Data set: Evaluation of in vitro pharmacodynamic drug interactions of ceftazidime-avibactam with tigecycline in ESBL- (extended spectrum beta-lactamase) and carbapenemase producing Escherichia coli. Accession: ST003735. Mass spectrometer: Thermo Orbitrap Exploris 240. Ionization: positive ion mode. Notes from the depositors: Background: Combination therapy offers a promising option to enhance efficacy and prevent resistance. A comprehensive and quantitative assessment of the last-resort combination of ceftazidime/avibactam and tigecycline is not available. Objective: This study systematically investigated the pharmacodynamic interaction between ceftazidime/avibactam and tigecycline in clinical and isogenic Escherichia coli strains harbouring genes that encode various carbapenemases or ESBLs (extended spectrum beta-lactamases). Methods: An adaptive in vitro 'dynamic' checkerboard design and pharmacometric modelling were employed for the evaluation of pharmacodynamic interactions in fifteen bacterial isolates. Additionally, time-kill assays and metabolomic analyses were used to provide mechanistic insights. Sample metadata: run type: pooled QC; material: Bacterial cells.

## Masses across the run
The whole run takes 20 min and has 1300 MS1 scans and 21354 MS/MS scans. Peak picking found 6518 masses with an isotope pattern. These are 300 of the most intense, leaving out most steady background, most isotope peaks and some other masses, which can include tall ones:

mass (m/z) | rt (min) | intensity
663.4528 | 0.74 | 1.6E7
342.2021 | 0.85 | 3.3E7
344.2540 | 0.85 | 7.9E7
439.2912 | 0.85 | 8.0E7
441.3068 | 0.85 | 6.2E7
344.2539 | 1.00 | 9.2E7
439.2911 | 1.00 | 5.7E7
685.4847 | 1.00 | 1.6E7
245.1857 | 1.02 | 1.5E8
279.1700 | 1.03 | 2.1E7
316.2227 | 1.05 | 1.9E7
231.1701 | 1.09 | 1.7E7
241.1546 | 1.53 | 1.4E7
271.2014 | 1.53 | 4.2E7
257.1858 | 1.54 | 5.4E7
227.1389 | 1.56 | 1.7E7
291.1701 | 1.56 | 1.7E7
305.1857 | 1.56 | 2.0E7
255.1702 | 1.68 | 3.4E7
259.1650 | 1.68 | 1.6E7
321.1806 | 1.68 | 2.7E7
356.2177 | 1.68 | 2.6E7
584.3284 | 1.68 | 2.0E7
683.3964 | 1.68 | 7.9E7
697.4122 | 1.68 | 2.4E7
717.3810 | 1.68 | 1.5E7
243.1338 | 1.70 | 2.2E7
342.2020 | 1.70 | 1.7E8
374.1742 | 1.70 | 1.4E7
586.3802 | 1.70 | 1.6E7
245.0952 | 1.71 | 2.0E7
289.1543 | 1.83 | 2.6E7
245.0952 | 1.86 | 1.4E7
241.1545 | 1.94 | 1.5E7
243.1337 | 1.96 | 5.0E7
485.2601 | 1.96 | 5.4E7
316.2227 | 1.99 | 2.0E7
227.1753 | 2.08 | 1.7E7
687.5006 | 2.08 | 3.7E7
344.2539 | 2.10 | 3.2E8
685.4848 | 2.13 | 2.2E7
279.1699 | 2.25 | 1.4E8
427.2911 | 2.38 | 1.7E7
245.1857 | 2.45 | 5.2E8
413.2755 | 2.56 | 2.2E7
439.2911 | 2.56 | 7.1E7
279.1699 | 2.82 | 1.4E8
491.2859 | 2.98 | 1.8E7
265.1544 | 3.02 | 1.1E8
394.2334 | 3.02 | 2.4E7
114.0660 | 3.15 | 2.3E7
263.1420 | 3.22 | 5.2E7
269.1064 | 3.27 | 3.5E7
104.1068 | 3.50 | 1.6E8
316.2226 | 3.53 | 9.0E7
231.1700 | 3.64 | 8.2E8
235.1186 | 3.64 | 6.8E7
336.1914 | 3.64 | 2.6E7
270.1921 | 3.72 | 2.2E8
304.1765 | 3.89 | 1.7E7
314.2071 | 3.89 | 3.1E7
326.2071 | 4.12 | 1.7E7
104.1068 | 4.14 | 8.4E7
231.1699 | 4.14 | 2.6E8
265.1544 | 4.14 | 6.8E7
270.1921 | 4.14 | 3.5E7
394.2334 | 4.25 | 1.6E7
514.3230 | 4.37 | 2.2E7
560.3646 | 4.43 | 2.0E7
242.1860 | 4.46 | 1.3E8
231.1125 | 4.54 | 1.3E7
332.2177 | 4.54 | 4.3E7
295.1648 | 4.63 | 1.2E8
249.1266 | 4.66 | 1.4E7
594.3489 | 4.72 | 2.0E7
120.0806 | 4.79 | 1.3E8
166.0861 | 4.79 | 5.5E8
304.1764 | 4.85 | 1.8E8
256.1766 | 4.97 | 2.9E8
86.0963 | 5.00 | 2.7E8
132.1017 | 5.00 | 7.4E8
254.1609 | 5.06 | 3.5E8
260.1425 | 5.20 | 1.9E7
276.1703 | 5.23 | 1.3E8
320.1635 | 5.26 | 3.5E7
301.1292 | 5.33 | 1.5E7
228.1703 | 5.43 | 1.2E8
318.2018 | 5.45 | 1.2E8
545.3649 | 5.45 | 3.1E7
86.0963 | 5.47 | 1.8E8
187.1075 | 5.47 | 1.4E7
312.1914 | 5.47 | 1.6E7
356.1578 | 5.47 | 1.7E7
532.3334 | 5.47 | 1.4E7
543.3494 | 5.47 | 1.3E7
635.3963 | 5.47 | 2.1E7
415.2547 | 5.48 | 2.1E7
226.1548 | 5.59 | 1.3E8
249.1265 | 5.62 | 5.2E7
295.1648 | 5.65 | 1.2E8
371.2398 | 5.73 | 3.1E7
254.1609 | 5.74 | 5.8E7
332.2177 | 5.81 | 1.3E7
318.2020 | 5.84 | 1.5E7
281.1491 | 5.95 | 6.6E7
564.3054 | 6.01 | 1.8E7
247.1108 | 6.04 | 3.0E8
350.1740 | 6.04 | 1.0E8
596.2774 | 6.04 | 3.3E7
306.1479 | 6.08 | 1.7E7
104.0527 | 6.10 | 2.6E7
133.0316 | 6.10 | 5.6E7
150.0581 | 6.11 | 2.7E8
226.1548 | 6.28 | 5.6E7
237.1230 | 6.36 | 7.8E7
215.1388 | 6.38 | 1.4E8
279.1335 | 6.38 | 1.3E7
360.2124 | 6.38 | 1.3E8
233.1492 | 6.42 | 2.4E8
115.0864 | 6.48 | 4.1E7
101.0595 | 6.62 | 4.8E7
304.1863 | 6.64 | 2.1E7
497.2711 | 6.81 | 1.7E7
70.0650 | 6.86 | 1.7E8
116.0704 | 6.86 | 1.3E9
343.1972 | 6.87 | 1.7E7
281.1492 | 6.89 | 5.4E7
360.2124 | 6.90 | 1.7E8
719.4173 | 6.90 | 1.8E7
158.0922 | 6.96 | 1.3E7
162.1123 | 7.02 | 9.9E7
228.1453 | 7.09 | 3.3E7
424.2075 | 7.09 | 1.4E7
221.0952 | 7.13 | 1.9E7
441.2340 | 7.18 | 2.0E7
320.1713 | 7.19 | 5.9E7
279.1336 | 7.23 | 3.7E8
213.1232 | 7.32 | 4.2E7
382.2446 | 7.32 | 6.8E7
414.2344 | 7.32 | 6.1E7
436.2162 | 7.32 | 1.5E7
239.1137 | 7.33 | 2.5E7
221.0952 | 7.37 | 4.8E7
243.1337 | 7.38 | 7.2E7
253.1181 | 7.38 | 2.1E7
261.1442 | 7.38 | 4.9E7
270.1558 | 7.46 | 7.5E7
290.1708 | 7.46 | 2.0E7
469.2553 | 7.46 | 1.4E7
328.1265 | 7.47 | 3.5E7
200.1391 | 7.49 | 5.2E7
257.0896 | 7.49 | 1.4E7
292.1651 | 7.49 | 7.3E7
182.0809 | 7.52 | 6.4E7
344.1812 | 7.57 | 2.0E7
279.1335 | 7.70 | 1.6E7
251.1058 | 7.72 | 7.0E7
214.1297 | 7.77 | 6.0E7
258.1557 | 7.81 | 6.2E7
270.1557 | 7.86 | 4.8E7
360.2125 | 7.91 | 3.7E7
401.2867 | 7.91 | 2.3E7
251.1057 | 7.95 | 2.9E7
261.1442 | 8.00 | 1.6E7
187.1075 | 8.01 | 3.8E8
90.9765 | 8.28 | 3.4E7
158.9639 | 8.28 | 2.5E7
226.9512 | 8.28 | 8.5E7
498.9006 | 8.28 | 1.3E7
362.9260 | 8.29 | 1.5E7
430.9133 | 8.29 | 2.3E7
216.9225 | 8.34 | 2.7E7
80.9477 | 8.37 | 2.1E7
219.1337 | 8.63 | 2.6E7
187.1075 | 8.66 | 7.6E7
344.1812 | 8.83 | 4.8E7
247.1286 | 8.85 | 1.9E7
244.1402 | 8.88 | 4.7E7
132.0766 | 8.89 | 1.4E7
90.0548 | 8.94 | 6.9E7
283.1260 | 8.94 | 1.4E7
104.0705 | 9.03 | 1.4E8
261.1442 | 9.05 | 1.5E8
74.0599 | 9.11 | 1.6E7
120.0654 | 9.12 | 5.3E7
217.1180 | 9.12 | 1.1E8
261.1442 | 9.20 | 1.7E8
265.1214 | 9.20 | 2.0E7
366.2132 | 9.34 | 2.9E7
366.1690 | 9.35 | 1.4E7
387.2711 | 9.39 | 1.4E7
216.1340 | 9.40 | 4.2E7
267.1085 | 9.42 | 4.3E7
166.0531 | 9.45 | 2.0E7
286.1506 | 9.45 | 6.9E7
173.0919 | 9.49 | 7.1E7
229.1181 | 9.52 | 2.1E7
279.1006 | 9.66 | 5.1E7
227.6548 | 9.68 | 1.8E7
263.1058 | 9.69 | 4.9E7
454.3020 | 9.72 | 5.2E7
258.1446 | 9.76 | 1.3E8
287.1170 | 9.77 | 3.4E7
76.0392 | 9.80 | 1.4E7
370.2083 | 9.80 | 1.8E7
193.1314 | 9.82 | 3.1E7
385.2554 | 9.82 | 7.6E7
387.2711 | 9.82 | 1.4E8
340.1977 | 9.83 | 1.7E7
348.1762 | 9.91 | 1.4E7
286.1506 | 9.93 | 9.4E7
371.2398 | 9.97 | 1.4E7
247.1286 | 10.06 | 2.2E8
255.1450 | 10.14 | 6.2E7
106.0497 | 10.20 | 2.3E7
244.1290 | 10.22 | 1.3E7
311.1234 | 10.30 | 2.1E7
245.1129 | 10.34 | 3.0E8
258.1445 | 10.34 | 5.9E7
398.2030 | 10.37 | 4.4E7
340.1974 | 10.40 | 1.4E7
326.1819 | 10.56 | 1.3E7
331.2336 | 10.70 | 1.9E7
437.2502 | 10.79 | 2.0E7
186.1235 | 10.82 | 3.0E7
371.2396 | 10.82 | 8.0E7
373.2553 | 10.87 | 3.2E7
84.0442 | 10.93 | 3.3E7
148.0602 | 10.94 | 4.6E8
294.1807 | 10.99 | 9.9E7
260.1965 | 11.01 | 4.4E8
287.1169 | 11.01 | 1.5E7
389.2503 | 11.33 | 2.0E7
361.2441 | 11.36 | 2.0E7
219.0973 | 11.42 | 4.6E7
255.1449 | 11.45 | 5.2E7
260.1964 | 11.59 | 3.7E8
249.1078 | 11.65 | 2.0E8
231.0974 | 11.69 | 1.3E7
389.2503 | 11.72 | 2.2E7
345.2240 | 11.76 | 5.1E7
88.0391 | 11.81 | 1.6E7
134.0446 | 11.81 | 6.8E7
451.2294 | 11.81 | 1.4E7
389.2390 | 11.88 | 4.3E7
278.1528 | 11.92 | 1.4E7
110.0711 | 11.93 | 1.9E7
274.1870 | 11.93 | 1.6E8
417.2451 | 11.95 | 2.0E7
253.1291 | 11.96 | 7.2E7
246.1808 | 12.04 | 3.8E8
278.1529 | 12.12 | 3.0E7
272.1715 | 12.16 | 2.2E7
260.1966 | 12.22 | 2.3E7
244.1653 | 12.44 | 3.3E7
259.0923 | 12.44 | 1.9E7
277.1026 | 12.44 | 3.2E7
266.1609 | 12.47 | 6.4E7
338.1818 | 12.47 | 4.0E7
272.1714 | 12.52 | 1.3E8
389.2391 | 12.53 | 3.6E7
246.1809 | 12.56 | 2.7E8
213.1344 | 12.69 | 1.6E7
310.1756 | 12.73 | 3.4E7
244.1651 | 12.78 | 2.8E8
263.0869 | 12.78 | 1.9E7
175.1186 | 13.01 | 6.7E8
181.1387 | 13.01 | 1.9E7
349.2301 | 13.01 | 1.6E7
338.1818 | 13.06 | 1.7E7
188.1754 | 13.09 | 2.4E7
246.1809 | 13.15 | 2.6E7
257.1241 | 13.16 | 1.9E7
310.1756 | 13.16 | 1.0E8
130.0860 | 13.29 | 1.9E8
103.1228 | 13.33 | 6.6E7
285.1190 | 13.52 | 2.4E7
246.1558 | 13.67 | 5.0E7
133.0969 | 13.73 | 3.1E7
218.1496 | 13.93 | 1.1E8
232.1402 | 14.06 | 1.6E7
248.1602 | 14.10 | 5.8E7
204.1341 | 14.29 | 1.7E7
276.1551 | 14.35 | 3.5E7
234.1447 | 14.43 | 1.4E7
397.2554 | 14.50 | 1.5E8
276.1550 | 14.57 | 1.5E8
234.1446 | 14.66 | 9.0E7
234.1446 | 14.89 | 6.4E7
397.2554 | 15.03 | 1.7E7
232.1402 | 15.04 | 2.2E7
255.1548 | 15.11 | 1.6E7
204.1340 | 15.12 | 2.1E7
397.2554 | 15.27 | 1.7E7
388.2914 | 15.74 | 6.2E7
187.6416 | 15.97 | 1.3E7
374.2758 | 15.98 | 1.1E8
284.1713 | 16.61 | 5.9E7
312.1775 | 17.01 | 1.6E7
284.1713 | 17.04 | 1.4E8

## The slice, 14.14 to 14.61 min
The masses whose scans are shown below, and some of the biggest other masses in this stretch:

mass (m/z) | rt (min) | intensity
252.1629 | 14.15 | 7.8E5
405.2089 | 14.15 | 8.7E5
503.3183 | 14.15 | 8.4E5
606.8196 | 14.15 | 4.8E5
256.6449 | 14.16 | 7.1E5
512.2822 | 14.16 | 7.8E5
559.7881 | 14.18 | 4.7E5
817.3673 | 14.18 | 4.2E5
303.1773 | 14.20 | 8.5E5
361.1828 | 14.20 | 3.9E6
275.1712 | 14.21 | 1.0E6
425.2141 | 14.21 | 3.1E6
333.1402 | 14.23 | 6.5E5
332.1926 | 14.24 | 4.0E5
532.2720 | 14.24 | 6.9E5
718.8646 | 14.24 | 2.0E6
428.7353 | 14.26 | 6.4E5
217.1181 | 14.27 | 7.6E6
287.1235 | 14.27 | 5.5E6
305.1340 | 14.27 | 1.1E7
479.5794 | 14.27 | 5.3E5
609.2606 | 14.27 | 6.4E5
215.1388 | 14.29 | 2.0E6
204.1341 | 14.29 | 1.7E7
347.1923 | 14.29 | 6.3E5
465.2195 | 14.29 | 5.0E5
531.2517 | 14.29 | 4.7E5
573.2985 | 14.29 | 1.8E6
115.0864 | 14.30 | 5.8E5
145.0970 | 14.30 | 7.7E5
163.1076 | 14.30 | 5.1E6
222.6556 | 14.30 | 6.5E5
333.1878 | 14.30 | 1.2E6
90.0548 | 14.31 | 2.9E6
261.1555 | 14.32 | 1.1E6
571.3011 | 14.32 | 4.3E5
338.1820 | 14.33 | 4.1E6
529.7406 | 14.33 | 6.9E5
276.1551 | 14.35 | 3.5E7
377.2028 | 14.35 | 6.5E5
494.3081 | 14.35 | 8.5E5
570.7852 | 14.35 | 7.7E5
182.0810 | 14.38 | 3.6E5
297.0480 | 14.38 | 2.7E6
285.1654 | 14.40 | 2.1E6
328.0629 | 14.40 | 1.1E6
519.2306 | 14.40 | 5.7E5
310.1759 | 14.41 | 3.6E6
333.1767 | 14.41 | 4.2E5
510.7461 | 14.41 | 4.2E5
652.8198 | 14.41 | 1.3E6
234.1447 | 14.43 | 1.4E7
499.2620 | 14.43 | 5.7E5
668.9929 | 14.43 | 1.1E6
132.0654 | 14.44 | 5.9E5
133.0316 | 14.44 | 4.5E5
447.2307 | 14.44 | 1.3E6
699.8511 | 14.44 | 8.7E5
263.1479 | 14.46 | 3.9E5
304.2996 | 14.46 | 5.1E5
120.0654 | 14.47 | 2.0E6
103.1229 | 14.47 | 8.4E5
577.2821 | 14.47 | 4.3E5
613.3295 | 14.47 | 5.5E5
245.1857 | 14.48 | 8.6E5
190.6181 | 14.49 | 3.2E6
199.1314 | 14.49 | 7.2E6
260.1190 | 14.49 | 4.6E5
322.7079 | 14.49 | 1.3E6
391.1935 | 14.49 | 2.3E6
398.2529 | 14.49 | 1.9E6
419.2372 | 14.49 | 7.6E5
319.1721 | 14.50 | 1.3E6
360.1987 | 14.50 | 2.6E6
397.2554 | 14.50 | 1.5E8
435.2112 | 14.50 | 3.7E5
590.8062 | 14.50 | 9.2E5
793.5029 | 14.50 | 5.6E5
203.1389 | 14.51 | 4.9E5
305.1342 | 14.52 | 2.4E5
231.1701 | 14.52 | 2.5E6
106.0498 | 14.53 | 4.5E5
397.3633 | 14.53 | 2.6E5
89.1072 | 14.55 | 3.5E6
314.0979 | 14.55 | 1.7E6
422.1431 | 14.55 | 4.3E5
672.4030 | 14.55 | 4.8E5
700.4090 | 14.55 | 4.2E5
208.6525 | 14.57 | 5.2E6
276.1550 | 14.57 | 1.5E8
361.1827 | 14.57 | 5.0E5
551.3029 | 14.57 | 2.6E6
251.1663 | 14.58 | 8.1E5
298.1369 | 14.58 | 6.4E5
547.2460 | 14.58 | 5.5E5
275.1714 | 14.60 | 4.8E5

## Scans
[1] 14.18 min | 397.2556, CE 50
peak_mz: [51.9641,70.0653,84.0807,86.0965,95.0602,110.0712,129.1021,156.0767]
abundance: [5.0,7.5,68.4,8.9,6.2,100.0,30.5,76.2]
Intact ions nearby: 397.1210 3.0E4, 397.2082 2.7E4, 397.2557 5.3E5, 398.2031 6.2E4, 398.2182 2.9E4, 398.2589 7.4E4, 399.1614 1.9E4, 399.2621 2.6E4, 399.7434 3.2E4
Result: Tentatively CC(C)CC(NC(=O)C(N)CCCCN)C(=O)NC(Cc1cnc[nH]1)C(=O)O or a related isomer (C18H32N6O4, [M+H]+). Likely class: Polypeptides.
Annotated peaks:
  70.0653 = C4H8N+
  84.0807 = C5H10N+
  86.0965 = C5H12N+
  95.0602 = C5H7N2+
  110.0712 = C5H8N3+
  129.1021 = C6H13N2O+
  156.0767 = C6H10N3O2+
Ranked candidates for C18H32N6O4 [M+H]+:
  CC(C)CC(NC(=O)C(N)CCCCN)C(=O)NC(Cc1cnc[nH]1)C(=O)O 0.07
  CCC(C)C(NC(=O)C(N)CCCCN)C(=O)NC(Cc1cnc[nH]1)C(=O)O 0.07
  not listed 0.86

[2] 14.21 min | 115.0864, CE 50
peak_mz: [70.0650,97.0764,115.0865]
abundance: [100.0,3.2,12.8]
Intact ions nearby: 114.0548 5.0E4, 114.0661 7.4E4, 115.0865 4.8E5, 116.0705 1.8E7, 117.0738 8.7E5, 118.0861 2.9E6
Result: Composition C5H11N2O+; not identified further. Likely class: Carboxylic acids and derivatives.
Annotated peaks:
  70.0650 = C4H8N+
  115.0865 = C5H11N2O+ (precursor)

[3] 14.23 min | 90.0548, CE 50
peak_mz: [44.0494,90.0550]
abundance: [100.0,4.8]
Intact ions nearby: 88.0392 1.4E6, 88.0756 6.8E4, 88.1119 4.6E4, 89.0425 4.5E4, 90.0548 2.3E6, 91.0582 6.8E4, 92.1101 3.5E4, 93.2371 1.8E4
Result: Ion C3H8NO2+, likely [M+H]+ of C3H7NO2; structure open.
Annotated peaks:
  44.0494 = C2H6N+
  90.0550 = C3H8NO2+ (precursor)
Ranked candidates for C3H7NO2 [M+H]+:
  Sarcosine, CNCC(=O)O 0.37
  not listed 0.63

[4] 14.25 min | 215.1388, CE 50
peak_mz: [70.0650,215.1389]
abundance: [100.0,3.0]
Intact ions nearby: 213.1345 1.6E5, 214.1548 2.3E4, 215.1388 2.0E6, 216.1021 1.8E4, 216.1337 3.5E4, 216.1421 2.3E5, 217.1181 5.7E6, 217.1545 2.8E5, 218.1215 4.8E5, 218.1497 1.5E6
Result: [M+H]+ of C10H18N2O3; probably H-Pro-Val-OH, CC(C)C(NC(=O)C1CCCN1)C(=O)O or a near isomer. Likely class: Carboxylic acids and derivatives.
Annotated peaks:
  70.0650 = C4H8N+
  215.1389 = C10H19N2O3+ (precursor)

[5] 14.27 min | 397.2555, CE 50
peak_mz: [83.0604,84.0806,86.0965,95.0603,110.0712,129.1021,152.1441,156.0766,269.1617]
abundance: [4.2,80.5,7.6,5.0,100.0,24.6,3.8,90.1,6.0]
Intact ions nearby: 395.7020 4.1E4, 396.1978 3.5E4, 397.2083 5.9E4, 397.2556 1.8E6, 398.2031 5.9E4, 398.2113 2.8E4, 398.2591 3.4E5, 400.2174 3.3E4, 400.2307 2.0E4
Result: Tentatively CC(C)CC(NC(=O)C(Cc1cnc[nH]1)NC(=O)C(N)CCCCN)C(=O)O or a related isomer (C18H32N6O4, [M+H]+).
Annotated peaks:
  83.0604 = C4H7N2+
  84.0806 = C5H10N+
  86.0965 = C5H12N+
  95.0603 = C5H7N2+
  110.0712 = C5H8N3+
  129.1021 = C6H13N2O+
  156.0766 = C6H10N3O2+

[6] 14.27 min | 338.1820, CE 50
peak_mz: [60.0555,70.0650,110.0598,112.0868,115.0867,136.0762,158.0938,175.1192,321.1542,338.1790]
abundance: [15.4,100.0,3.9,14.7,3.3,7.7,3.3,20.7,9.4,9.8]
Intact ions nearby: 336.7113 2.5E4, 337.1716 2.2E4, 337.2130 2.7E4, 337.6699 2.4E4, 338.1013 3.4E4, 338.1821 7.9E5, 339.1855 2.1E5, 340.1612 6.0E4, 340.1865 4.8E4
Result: Tentatively Arginyltyrosine, N=C(N)NCCCC(N)C(=O)NC(Cc1ccc(O)cc1)C(=O)O or a related isomer (C15H23N5O4, [M+H]+). Likely class: Carboxylic acids and derivatives.
Annotated peaks:
  70.0650 = C4H8N+
  112.0868 = C5H10N3+
  136.0762 = C8H10NO+
  175.1192 = C6H15N4O2+
  338.1790 = C15H24N5O4+ (precursor)
Ranked candidates for C15H23N5O4 [M+H]+:
  Arginyltyrosine, N=C(N)NCCCC(N)C(=O)NC(Cc1ccc(O)cc1)C(=O)O 0.13
  Kyotorphin, N=C(N)NCCCC(NC(=O)C(N)Cc1ccc(O)cc1)C(=O)O 0.10
  not listed 0.77

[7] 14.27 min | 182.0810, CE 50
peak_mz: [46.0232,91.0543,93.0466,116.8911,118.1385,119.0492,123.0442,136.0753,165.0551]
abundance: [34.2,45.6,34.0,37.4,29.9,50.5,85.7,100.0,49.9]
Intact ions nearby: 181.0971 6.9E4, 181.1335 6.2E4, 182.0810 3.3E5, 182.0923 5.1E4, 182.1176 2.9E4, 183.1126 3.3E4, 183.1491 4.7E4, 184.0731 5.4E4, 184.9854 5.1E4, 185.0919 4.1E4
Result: Tentatively Tyrosine, NC(Cc1ccc(O)cc1)C(=O)O or a related isomer (C9H11NO3, [M+H]+).
Annotated peaks:
  91.0543 = C7H7+
  119.0492 = C8H7O+
  123.0442 = C7H7O2+
  136.0753 = C8H10NO+
  165.0551 = C9H9O3+
Ranked candidates for C9H11NO3 [M+H]+:
  Tyrosine, NC(Cc1ccc(O)cc1)C(=O)O 0.43
  not listed 0.57

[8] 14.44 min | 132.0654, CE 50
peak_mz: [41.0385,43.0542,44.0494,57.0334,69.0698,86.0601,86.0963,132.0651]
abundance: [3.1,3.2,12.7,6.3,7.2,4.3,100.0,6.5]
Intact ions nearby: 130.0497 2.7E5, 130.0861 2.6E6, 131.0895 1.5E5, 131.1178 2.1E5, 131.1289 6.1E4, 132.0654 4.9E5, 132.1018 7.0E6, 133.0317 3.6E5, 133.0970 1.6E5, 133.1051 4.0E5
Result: Composition C5H10NO3+; not identified further. Some main peaks are unassigned, so the spectrum may be mixed. The spectrum may be mixed.

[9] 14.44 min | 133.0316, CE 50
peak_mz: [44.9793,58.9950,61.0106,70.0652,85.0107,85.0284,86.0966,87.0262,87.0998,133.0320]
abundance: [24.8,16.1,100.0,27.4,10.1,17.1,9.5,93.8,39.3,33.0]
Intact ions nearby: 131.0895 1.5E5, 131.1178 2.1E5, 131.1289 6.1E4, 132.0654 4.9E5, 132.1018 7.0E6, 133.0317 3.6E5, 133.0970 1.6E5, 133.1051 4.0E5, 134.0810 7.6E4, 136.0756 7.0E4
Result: Losses from the precursor: CH2O2 to 87.0262. By mass alone: 85.0284 C4H5O2+. Formula: undetermined. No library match. The spectrum may be mixed.

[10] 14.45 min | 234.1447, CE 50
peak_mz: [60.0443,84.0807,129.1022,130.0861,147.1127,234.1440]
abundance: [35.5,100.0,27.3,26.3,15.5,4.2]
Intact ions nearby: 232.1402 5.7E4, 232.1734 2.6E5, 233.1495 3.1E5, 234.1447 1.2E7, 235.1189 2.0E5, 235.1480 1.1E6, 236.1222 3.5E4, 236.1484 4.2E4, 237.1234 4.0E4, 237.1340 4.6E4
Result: [M+H]+ of C9H19N3O4; probably Seryl-lysine, NCCCCC(NC(=O)C(N)CO)C(=O)O or a near isomer.
Annotated peaks:
  60.0443 = C2H6NO+
  84.0807 = C5H10N+
  129.1022 = C6H13N2O+
  130.0861 = C6H12NO2+
  147.1127 = C6H15N2O2+
  234.1440 = C9H20N3O4+ (precursor)

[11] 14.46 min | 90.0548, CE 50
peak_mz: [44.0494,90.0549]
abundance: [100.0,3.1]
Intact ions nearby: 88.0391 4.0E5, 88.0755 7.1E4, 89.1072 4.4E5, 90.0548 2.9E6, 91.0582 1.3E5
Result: [M+H]+ of C3H7NO2; best candidate, uncertain: Alanine, CC(N)C(=O)O. Likely class: Carboxylic acids and derivatives.
Annotated peaks:
  44.0494 = C2H6N+
  90.0549 = C3H8NO2+ (precursor)
Ranked candidates for C3H7NO2 [M+H]+:
  Alanine, CC(N)C(=O)O 0.65
  Sarcosine, CNCC(=O)O 0.06
  not listed 0.29

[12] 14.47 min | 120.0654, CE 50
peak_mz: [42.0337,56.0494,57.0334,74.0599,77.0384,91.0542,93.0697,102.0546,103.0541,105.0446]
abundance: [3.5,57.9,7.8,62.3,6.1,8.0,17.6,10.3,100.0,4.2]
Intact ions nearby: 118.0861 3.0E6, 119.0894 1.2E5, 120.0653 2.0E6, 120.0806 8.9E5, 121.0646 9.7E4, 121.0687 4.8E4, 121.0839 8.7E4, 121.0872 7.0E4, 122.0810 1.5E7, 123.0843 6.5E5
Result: Composition C4H10NO3+; not identified further. Likely class: Carboxylic acids and derivatives.
Annotated peaks:
  56.0494 = C3H6N+
  57.0334 = C3H5O+
  74.0599 = C3H8NO+
  102.0546 = C4H8NO2+

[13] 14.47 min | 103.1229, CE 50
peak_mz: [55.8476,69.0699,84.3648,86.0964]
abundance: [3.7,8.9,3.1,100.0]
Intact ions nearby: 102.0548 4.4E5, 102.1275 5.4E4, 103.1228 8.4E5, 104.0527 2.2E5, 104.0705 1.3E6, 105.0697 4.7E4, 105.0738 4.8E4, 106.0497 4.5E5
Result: Cadaverine, NCCCCCN; C5H14N2, [M+H]+. No standard was run. Likely class: Organonitrogen compounds.
Annotated peaks:
  86.0964 = C5H12N+
Ranked candidates for C5H14N2 [M+H]+:
  Cadaverine, NCCCCCN 0.91
  not listed 0.09

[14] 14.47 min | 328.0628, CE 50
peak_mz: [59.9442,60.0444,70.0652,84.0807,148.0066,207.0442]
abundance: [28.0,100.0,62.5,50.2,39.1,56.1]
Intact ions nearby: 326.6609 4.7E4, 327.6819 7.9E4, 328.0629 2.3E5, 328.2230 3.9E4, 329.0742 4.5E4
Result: Ion C9H18N3O6S2+, likely [M+H]+ of C9H17N3O6S2; structure open. Likely class: Carboxylic acids and derivatives. This scan alone may not settle the call.
Annotated peaks:
  60.0444 = C2H6NO+
  70.0652 = C4H8N+
  84.0807 = C5H10N+
  148.0066 = C4H6NO3S+
  207.0442 = C6H11N2O4S+
Ranked candidates for C9H17N3O6S2 [M+H]+:
  NC(CSSCC(NC(=O)C(N)CO)C(=O)O)C(=O)O (in silico) 0.15
  NC(CSSC(C(=O)C(N)CO)C(N)C(=O)O)C(=O)O 0.03
  NC(CSSCC(N)C(=O)NC(CO)C(=O)O)C(=O)O (in silico) 0.03
  not listed 0.79

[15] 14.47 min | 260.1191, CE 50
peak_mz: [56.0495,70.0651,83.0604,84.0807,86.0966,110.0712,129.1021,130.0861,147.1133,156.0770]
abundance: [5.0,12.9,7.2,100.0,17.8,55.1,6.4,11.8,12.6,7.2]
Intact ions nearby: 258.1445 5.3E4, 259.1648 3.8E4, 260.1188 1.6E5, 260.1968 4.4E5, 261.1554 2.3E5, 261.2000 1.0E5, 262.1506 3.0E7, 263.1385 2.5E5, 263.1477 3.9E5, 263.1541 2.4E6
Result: By mass alone: 156.0770 C6H10N3O2+, 129.1021 C6H13N2O+, 110.0712 C5H8N3+, 83.0604 C4H7N2+, 70.0651 C4H8N+. Formula: undetermined. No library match. The spectrum may be mixed.

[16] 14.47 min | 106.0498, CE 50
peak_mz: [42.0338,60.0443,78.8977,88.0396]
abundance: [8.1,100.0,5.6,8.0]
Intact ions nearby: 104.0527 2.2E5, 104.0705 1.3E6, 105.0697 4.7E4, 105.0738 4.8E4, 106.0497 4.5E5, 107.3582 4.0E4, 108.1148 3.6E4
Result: Likely SERINE, NC(CO)C(=O)O (C3H7NO3, [M+H]+). Likely class: Carboxylic acids and derivatives.
Annotated peaks:
  42.0338 = C2H4N+
  60.0443 = C2H6NO+
  88.0396 = C3H6NO2+
Ranked candidates for C3H7NO3 [M+H]+:
  SERINE, NC(CO)C(=O)O 0.72
  not listed 0.28

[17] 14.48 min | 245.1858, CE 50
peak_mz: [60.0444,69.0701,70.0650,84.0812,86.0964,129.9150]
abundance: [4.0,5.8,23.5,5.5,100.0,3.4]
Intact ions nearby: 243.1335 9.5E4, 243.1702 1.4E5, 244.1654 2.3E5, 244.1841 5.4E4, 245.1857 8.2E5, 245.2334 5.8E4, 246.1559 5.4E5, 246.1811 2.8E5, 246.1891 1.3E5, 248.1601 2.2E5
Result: Tentatively H-Leu-Ile-OH, CCC(C)C(NC(=O)C(N)CC(C)C)C(=O)O or a related isomer (C12H24N2O3, [M+H]+).
Annotated peaks:
  69.0701 = C5H9+
  70.0650 = C4H8N+
  84.0812 = C5H10N+
  86.0964 = C5H12N+

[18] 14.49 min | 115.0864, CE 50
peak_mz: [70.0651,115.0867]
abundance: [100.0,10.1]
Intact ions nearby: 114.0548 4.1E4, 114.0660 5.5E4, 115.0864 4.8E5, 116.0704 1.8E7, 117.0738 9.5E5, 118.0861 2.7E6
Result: Composition C5H11N2O+; not identified further. Likely class: Carboxylic acids and derivatives.
Annotated peaks:
  70.0651 = C4H8N+
  115.0867 = C5H11N2O+ (precursor)
Ranked candidates:
  3-aminopiperidin-2-one, NC1CCCNC1=O as [M+H]+ 0.22
  Ornithine, NCCCC(N)C(=O)O as [M+H-H2O]+ 0.22
  not listed 0.56

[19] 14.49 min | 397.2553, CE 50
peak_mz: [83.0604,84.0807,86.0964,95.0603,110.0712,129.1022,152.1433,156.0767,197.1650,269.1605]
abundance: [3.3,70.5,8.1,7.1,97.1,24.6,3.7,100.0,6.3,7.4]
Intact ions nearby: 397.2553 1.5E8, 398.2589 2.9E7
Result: Tentatively CC(C)CC(NC(=O)C(Cc1cnc[nH]1)NC(=O)C(N)CCCCN)C(=O)O or a related isomer (C18H32N6O4, [M+H]+). Likely class: Polypeptides.
Annotated peaks:
  84.0807 = C5H10N+
  86.0964 = C5H12N+
  95.0603 = C5H7N2+
  110.0712 = C5H8N3+
  129.1022 = C6H13N2O+
  156.0767 = C6H10N3O2+
  197.1650 = C11H21N2O+
  269.1605 = C12H21N4O3+

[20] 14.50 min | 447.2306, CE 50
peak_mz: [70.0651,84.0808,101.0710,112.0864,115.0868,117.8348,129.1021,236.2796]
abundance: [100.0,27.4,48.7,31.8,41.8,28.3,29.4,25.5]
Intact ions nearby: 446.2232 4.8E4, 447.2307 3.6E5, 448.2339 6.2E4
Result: Ion C16H31N8O7+, likely [M+H]+ of C16H30N8O7; structure open. This scan alone may not settle the call.
Annotated peaks:
  70.0651 = C4H8N+
  84.0808 = C5H10N+
  101.0710 = C4H9N2O+
  112.0864 = C5H10N3+
  115.0868 = C5H11N2O+
  129.1021 = C6H13N2O+

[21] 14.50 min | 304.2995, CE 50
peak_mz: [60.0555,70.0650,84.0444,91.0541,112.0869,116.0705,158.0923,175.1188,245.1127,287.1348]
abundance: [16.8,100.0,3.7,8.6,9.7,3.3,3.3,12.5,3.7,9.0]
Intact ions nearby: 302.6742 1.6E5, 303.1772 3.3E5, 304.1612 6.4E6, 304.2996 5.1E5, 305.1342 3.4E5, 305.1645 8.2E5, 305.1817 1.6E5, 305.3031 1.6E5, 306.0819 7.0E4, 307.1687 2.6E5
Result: Tentatively Benzododecinium, CCCCCCCCCCCC[N+](C)(C)Cc1ccccc1 or a related isomer (C21H38N, [M]+). The spectrum may be mixed.
Annotated peaks:
  70.0650 = C4H8N+
  91.0541 = C7H7+

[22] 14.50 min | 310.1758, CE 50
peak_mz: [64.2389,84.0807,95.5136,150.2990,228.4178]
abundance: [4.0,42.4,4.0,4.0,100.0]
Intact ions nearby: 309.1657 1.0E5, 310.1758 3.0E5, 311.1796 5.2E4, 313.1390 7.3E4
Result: Ion formula probably C15H24N3O4+. This scan alone may not settle the call. Some main peaks are unassigned, so the spectrum may be mixed.

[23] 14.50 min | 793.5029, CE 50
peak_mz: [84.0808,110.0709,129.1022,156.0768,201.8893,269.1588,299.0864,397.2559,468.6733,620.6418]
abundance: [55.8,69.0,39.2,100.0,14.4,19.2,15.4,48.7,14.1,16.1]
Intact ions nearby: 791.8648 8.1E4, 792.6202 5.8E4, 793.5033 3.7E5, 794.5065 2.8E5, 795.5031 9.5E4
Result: This mass peaks at the same time as that of scan 1, and the two masses fit one molecule, C18H32N6O4, as [M+H]+ there and [2M+H]+ here. That would make the ion C36H65N12O8+.
Annotated peaks:
  84.0808 = C5H10N+
  110.0709 = C5H8N3+
  129.1022 = C6H13N2O+
  156.0768 = C6H10N3O2+
  299.0864 = C12H15N2O7+

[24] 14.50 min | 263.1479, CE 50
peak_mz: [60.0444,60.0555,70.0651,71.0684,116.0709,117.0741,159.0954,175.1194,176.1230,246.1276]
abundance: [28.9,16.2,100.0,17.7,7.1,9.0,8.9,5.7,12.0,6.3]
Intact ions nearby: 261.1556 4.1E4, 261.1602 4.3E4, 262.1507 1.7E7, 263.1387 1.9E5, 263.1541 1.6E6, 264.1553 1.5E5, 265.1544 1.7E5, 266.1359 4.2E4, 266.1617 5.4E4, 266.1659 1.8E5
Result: By mass alone: 116.0709 C5H10NO2+, 70.0651 C4H8N+, 60.0444 C2H6NO+. Formula: undetermined. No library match. The spectrum may be mixed.

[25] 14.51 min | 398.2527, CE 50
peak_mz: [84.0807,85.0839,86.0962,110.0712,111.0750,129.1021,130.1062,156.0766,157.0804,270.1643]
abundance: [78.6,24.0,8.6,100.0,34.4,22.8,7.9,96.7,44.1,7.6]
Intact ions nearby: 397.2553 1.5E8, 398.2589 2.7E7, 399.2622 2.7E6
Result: By mass alone: 156.0766 C6H10N3O2+, 129.1021 C6H13N2O+, 110.0712 C5H8N3+, 86.0962 C5H12N+, 84.0807 C5H10N+. Formula: undetermined. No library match. The spectrum may be mixed.

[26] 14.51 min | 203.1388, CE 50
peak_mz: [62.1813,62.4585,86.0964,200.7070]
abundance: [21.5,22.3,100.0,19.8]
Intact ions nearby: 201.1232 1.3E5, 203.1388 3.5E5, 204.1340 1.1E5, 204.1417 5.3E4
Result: Ion C9H19N2O3+, likely [M+H]+ of C9H18N2O3; structure open. Likely class: Carboxylic acids and derivatives. This scan alone may not settle the call.
Annotated peaks:
  86.0964 = C5H12N+
Ranked candidates for C9H18N2O3 [M+H]+:
  Ala-Leu, CC(C)CC(NC(=O)C(C)N)C(=O)O 0.33
  Leu-ala, CC(C)CC(N)C(=O)NC(C)C(=O)O 0.05
  Ala-Ile, CCC(C)C(NC(=O)C(C)N)C(=O)O 0.05
  not listed 0.57

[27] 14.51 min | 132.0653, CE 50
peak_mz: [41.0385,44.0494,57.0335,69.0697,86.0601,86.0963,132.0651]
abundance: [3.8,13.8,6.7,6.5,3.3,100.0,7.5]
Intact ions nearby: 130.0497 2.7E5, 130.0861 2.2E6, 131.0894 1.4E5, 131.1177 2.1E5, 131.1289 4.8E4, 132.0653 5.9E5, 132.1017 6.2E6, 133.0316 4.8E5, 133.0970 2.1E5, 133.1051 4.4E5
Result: Composition C5H10NO3+; not identified further. Some main peaks are unassigned, so the spectrum may be mixed. The spectrum may be mixed.

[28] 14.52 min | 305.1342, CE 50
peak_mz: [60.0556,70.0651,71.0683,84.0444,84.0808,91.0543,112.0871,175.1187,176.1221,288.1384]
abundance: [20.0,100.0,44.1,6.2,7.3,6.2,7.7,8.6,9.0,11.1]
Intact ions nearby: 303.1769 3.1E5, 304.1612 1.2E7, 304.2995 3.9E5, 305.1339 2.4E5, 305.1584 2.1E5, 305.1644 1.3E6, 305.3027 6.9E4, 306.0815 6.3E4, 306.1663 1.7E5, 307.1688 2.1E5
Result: Ion formula probably C12H21N2O7+. The spectrum may be mixed.
Annotated peaks:
  70.0651 = C4H8N+
  84.0444 = C4H6NO+
  84.0808 = C5H10N+
  91.0543 = C7H7+

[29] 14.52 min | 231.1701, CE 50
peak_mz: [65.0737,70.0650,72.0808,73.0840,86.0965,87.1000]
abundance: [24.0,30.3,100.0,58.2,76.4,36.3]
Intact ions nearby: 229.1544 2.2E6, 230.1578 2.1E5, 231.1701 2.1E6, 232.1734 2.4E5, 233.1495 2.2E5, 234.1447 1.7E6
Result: Ion C11H23N2O3+, likely [M+H]+ of C11H22N2O3; structure open. Likely class: Carboxylic acids and derivatives.
Annotated peaks:
  70.0650 = C4H8N+
  72.0808 = C4H10N+
  86.0965 = C5H12N+
Ranked candidates for C11H22N2O3 [M+H]+:
  Valylleucine, CC(C)CC(NC(=O)C(N)C(C)C)C(=O)O 0.13
  ValylIsoleucine, CCC(C)C(NC(=O)C(N)C(C)C)C(=O)O 0.09
  not listed 0.78

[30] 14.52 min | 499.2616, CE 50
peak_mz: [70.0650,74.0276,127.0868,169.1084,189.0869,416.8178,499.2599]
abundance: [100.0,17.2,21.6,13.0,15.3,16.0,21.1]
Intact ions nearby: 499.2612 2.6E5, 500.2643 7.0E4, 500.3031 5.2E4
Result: Ion C20H35N8O7+, likely [M+H]+ of C20H34N8O7; structure open. This scan alone may not settle the call.
Annotated peaks:
  70.0650 = C4H8N+
  127.0868 = C6H11N2O+
  169.1084 = C7H13N4O+
  189.0869 = C7H13N2O4+
  499.2599 = C20H35N8O7+ (precursor)
Ranked candidates for C20H34N8O7 [M+H]+:
  N=C(N)NCCCC(N)C(=O)NCC(=O)N1CCCC1C(=O)N1CC(O)CC1C(=O)NCC(=O)O (in silico) 0.14
  not listed 0.86

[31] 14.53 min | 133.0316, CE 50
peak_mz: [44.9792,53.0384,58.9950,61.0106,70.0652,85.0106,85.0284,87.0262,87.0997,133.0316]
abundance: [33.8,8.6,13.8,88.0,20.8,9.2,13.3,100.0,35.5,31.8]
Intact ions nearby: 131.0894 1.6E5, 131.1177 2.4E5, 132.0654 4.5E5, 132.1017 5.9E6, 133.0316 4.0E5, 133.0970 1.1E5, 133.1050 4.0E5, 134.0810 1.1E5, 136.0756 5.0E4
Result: Losses from the precursor: CH2O2 to 87.0262. By mass alone: 85.0284 C4H5O2+, 53.0384 C4H5+. Formula: undetermined. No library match. The spectrum may be mixed.

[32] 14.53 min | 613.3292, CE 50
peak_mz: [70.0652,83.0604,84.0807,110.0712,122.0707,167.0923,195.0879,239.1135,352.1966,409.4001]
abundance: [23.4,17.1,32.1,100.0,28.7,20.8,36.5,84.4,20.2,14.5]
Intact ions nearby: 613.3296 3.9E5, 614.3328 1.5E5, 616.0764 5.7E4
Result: Ion C26H45N8O9+, likely [M+H]+ of C26H44N8O9; structure open. Likely class: Polypeptides.
Annotated peaks:
  70.0652 = C4H8N+
  83.0604 = C4H7N2+
  84.0807 = C5H10N+
  110.0712 = C5H8N3+
  122.0707 = C6H8N3+
  167.0923 = C7H11N4O+
  195.0879 = C8H11N4O2+
  239.1135 = C10H15N4O3+

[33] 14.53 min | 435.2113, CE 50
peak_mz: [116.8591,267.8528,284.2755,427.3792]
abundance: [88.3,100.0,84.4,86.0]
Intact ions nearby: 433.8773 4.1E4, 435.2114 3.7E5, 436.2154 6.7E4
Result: This mass peaks at the same time as that of scan 1, and together they fit one molecule, C18H32N6O4, as [M+H]+ there and [M+K]+ here. That would make the ion C18H32KN6O4+.

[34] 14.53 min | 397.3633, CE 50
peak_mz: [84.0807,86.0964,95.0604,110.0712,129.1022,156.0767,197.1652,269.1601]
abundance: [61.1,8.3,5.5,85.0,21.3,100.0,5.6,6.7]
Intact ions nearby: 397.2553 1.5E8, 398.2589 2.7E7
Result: By mass alone: 156.0767 C6H10N3O2+, 129.1022 C6H13N2O+, 110.0712 C5H8N3+, 95.0604 C5H7N2+, 86.0964 C5H12N+, 84.0807 C5H10N+. Formula: undetermined. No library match. The spectrum may be mixed.

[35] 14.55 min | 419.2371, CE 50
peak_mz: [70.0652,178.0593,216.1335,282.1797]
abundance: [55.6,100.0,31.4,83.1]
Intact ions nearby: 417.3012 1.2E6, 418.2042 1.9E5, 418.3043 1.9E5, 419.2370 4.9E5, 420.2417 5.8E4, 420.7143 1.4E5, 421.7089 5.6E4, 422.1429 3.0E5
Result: This mass peaks at the same time as that of scan 1, and the two masses fit one molecule, C18H32N6O4, as [M+H]+ there and [M+Na]+ here. The ion is then C18H32N6NaO4+.
Annotated peaks:
  70.0652 = C4H8N+
  178.0593 = C6H9N3NaO2+
  216.1335 = C9H18N3O3+
Ranked candidates for C18H32N6O4 [M+Na]+:
  CCC(C)C(NC(=O)C(N)CCCCN)C(=O)NC(Cc1cnc[nH]1)C(=O)O 0.07
  CC(C)CC(N)C(=O)NC(CCCCN)C(=O)NC(Cc1cnc[nH]1)C(=O)O 0.04
  CC(C)CC(NC(=O)C(N)CCCCN)C(=O)NC(Cc1cnc[nH]1)C(=O)O 0.03
  not listed 0.86

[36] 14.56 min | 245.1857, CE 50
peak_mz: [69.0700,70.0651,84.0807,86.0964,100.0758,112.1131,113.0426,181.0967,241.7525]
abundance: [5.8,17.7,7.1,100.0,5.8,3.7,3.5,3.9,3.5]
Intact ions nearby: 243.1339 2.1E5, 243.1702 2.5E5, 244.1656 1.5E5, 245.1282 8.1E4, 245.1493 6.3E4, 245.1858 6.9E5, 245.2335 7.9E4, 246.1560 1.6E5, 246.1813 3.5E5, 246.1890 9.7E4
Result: Tentatively H-Leu-Ile-OH, CCC(C)C(NC(=O)C(N)CC(C)C)C(=O)O or a related isomer (C12H24N2O3, [M+H]+). Likely class: Carboxylic acids and derivatives.
Annotated peaks:
  69.0700 = C5H9+
  70.0651 = C4H8N+
  84.0807 = C5H10N+
  86.0964 = C5H12N+
  100.0758 = C5H10NO+

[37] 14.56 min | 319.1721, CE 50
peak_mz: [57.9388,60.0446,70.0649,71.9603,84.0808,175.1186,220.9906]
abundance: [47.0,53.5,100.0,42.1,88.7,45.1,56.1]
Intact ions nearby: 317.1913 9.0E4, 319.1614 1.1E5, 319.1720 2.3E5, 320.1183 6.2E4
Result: Ion C11H23N6O5+, likely [M+H]+ of C11H22N6O5; structure open. Likely class: Polypeptides. This scan alone may not settle the call.
Annotated peaks:
  60.0446 = C2H6NO+
  70.0649 = C4H8N+
  84.0808 = C5H10N+
  175.1186 = C6H15N4O2+
Ranked candidates for C11H22N6O5 [M+H]+:
  Gly-Ser-Arg, NCC(=O)NC(CO)C(=O)NC(CCCN=C(N)N)C(=O)O 0.32
  not listed 0.68

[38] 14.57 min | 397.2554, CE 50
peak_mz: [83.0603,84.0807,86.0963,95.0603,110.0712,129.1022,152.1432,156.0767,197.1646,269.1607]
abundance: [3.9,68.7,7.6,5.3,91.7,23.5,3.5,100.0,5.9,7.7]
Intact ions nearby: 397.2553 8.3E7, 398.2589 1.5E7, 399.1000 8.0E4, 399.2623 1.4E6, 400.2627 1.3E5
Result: Tentatively CC(C)CC(NC(=O)C(Cc1cnc[nH]1)NC(=O)C(N)CCCCN)C(=O)O or a related isomer (C18H32N6O4, [M+H]+).
Annotated peaks:
  84.0807 = C5H10N+
  86.0963 = C5H12N+
  95.0603 = C5H7N2+
  110.0712 = C5H8N3+
  129.1022 = C6H13N2O+
  156.0767 = C6H10N3O2+
  197.1646 = C11H21N2O+
  269.1607 = C12H21N4O3+

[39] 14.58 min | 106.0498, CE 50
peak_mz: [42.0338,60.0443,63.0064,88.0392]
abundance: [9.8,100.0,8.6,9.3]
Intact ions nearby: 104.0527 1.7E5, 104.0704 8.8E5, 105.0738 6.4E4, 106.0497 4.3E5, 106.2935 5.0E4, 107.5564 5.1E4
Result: Likely SERINE, NC(CO)C(=O)O (C3H7NO3, [M+H]+). Likely class: Carboxylic acids and derivatives.
Annotated peaks:
  42.0338 = C2H4N+
  60.0443 = C2H6NO+
  88.0392 = C3H6NO2+
Ranked candidates for C3H7NO3 [M+H]+:
  SERINE, NC(CO)C(=O)O 0.72
  not listed 0.28

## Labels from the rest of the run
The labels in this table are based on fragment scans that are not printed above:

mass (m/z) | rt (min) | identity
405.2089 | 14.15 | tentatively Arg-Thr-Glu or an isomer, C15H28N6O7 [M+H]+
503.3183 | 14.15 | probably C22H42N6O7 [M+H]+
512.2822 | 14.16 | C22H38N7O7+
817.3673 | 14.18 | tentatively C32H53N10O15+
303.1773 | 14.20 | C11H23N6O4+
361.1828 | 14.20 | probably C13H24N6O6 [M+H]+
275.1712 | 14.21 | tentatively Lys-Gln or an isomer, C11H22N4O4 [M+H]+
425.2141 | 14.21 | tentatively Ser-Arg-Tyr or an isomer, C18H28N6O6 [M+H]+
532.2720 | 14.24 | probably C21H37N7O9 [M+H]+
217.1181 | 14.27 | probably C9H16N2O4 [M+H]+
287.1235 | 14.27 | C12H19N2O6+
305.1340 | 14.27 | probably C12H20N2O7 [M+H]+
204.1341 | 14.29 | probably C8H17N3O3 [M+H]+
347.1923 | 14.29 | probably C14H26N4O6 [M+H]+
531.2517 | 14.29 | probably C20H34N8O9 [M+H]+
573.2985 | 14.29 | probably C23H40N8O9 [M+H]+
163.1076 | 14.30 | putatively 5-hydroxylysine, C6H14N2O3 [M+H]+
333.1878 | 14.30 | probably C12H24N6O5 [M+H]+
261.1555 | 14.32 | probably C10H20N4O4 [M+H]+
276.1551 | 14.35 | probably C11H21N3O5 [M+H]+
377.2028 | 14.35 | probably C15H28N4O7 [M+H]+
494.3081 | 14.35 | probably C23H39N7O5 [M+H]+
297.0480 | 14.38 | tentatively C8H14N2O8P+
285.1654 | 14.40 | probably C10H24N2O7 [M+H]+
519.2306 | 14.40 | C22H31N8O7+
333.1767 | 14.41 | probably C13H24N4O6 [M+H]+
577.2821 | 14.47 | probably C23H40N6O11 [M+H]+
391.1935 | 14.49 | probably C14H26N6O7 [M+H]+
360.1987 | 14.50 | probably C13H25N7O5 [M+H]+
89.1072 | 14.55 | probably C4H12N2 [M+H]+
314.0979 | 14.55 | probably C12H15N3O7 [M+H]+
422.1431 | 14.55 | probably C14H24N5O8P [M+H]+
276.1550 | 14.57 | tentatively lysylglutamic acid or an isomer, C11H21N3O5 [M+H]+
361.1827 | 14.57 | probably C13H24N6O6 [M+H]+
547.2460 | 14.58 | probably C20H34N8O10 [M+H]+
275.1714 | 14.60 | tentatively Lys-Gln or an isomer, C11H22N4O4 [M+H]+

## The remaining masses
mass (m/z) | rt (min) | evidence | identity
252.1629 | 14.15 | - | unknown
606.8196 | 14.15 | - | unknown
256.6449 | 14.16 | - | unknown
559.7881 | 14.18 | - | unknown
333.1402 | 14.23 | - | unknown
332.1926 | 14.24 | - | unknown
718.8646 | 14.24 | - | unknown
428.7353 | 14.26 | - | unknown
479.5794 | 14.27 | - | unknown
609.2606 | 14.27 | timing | probably [2M+H]+ of the molecule that gives 305.1340 (C12H20N2O7)
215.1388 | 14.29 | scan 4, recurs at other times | likely H-Pro-Val-OH or an isomer, C10H18N2O3 [M+H]+ (perhaps background, or a peak's tail)
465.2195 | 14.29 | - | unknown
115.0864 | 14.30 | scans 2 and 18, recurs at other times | C5H11N2O+ (perhaps background, or a peak's tail)
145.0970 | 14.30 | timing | probably [M+H-H2O]+ of the molecule that gives 163.1076 (putatively 5-hydroxylysine)
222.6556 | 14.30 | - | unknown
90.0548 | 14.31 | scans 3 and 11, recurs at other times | tentatively Alanine, C3H7NO2 [M+H]+ (perhaps background, or a peak's tail)
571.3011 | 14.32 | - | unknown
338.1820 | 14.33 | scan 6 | tentatively Arginyltyrosine or an isomer, C15H23N5O4 [M+H]+
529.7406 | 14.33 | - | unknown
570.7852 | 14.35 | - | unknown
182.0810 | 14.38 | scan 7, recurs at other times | tentatively Tyrosine or an isomer, C9H11NO3 [M+H]+ (perhaps background, or a peak's tail)
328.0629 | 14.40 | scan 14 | probably C9H17N3O6S2 [M+H]+
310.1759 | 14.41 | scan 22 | tentatively C15H24N3O4+ (the spectrum may be mixed)
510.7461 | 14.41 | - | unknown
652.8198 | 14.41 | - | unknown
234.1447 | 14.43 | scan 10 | likely Seryl-lysine or an isomer, C9H19N3O4 [M+H]+
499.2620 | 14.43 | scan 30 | probably C20H34N8O7 [M+H]+
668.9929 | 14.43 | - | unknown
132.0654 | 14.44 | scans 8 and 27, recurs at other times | probably C5H10NO3+ (the spectrum may be mixed) (perhaps background, or a peak's tail)
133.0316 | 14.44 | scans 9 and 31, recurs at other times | unknown (perhaps background, or a peak's tail)
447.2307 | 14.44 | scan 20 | probably C16H30N8O7 [M+H]+
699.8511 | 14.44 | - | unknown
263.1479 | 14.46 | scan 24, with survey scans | probably an isotope peak of 262.1507
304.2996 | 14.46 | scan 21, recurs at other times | tentatively Benzododecinium or an isomer, C21H38N [M]+ (the spectrum may be mixed), usually a lab contaminant (perhaps background, or a peak's tail)
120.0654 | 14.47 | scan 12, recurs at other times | C4H10NO3+ (perhaps background, or a peak's tail)
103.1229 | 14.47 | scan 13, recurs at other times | Cadaverine, C5H14N2 [M+H]+ (perhaps background, or a peak's tail)
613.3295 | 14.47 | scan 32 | probably C26H44N8O9 [M+H]+
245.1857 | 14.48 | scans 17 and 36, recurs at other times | tentatively H-Leu-Ile-OH or an isomer, C12H24N2O3 [M+H]+ (perhaps background, or a peak's tail)
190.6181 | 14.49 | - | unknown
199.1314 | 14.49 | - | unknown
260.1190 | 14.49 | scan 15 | unknown
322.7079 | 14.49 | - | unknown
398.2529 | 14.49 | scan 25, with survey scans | probably an isotope peak of 397.2554
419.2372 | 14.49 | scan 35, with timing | probably [M+Na]+ of the molecule that gives 397.2554 (C18H32N6O4)
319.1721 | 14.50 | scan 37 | probably C11H22N6O5 [M+H]+
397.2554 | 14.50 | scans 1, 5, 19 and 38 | tentatively CC(C)CC(NC(=O)C(N)CCCCN)C(=O)NC(Cc1cnc[nH]1)C(=O)O or an isomer, C18H32N6O4 [M+H]+
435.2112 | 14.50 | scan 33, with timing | probably [M+K]+ of the molecule that gives 397.2554 (C18H32N6O4)
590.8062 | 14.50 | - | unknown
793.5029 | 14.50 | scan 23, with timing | probably [2M+H]+ of the molecule that gives 397.2554 (C18H32N6O4)
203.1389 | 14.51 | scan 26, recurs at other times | probably C9H18N2O3 [M+H]+ (perhaps background, or a peak's tail)
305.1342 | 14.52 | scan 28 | tentatively C12H21N2O7+ (the spectrum may be mixed)
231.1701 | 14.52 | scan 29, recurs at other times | probably C11H22N2O3 [M+H]+ (perhaps background, or a peak's tail)
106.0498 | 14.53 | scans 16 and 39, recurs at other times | likely SERINE, C3H7NO3 [M+H]+ (perhaps background, or a peak's tail)
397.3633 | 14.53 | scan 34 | unknown
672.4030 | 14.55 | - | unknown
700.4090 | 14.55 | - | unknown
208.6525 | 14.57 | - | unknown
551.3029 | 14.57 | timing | probably [2M+H]+ of the molecule that gives 276.1550 (tentatively lysylglutamic acid or an isomer)
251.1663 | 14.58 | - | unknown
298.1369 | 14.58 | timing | probably [M+Na]+ of the molecule that gives 276.1550 (tentatively lysylglutamic acid or an isomer)

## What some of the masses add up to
- At 14.27 min, 2 masses probably come from one molecule, C12H20N2O7: 305.1340 [M+H]+ and 609.2606 [2M+H]+.
- At 14.30 min, 2 masses probably come from one molecule, putatively 5-hydroxylysine (C6H14N2O3): 163.1076 [M+H]+ and 145.0970 [M+H-H2O]+.
- At 14.50 min, 4 masses probably come from one molecule, tentatively CC(C)CC(NC(=O)C(N)CCCCN)C(=O)NC(Cc1cnc[nH]1)C(=O)O or an isomer (C18H32N6O4): 397.2554 [M+H]+, 419.2372 [M+Na]+, 435.2112 [M+K]+ and 793.5029 [2M+H]+.
- At 14.57 min, 3 masses probably come from one molecule, tentatively lysylglutamic acid or an isomer (C11H21N3O5): 276.1550 [M+H]+, 298.1369 [M+Na]+ and 551.3029 [2M+H]+.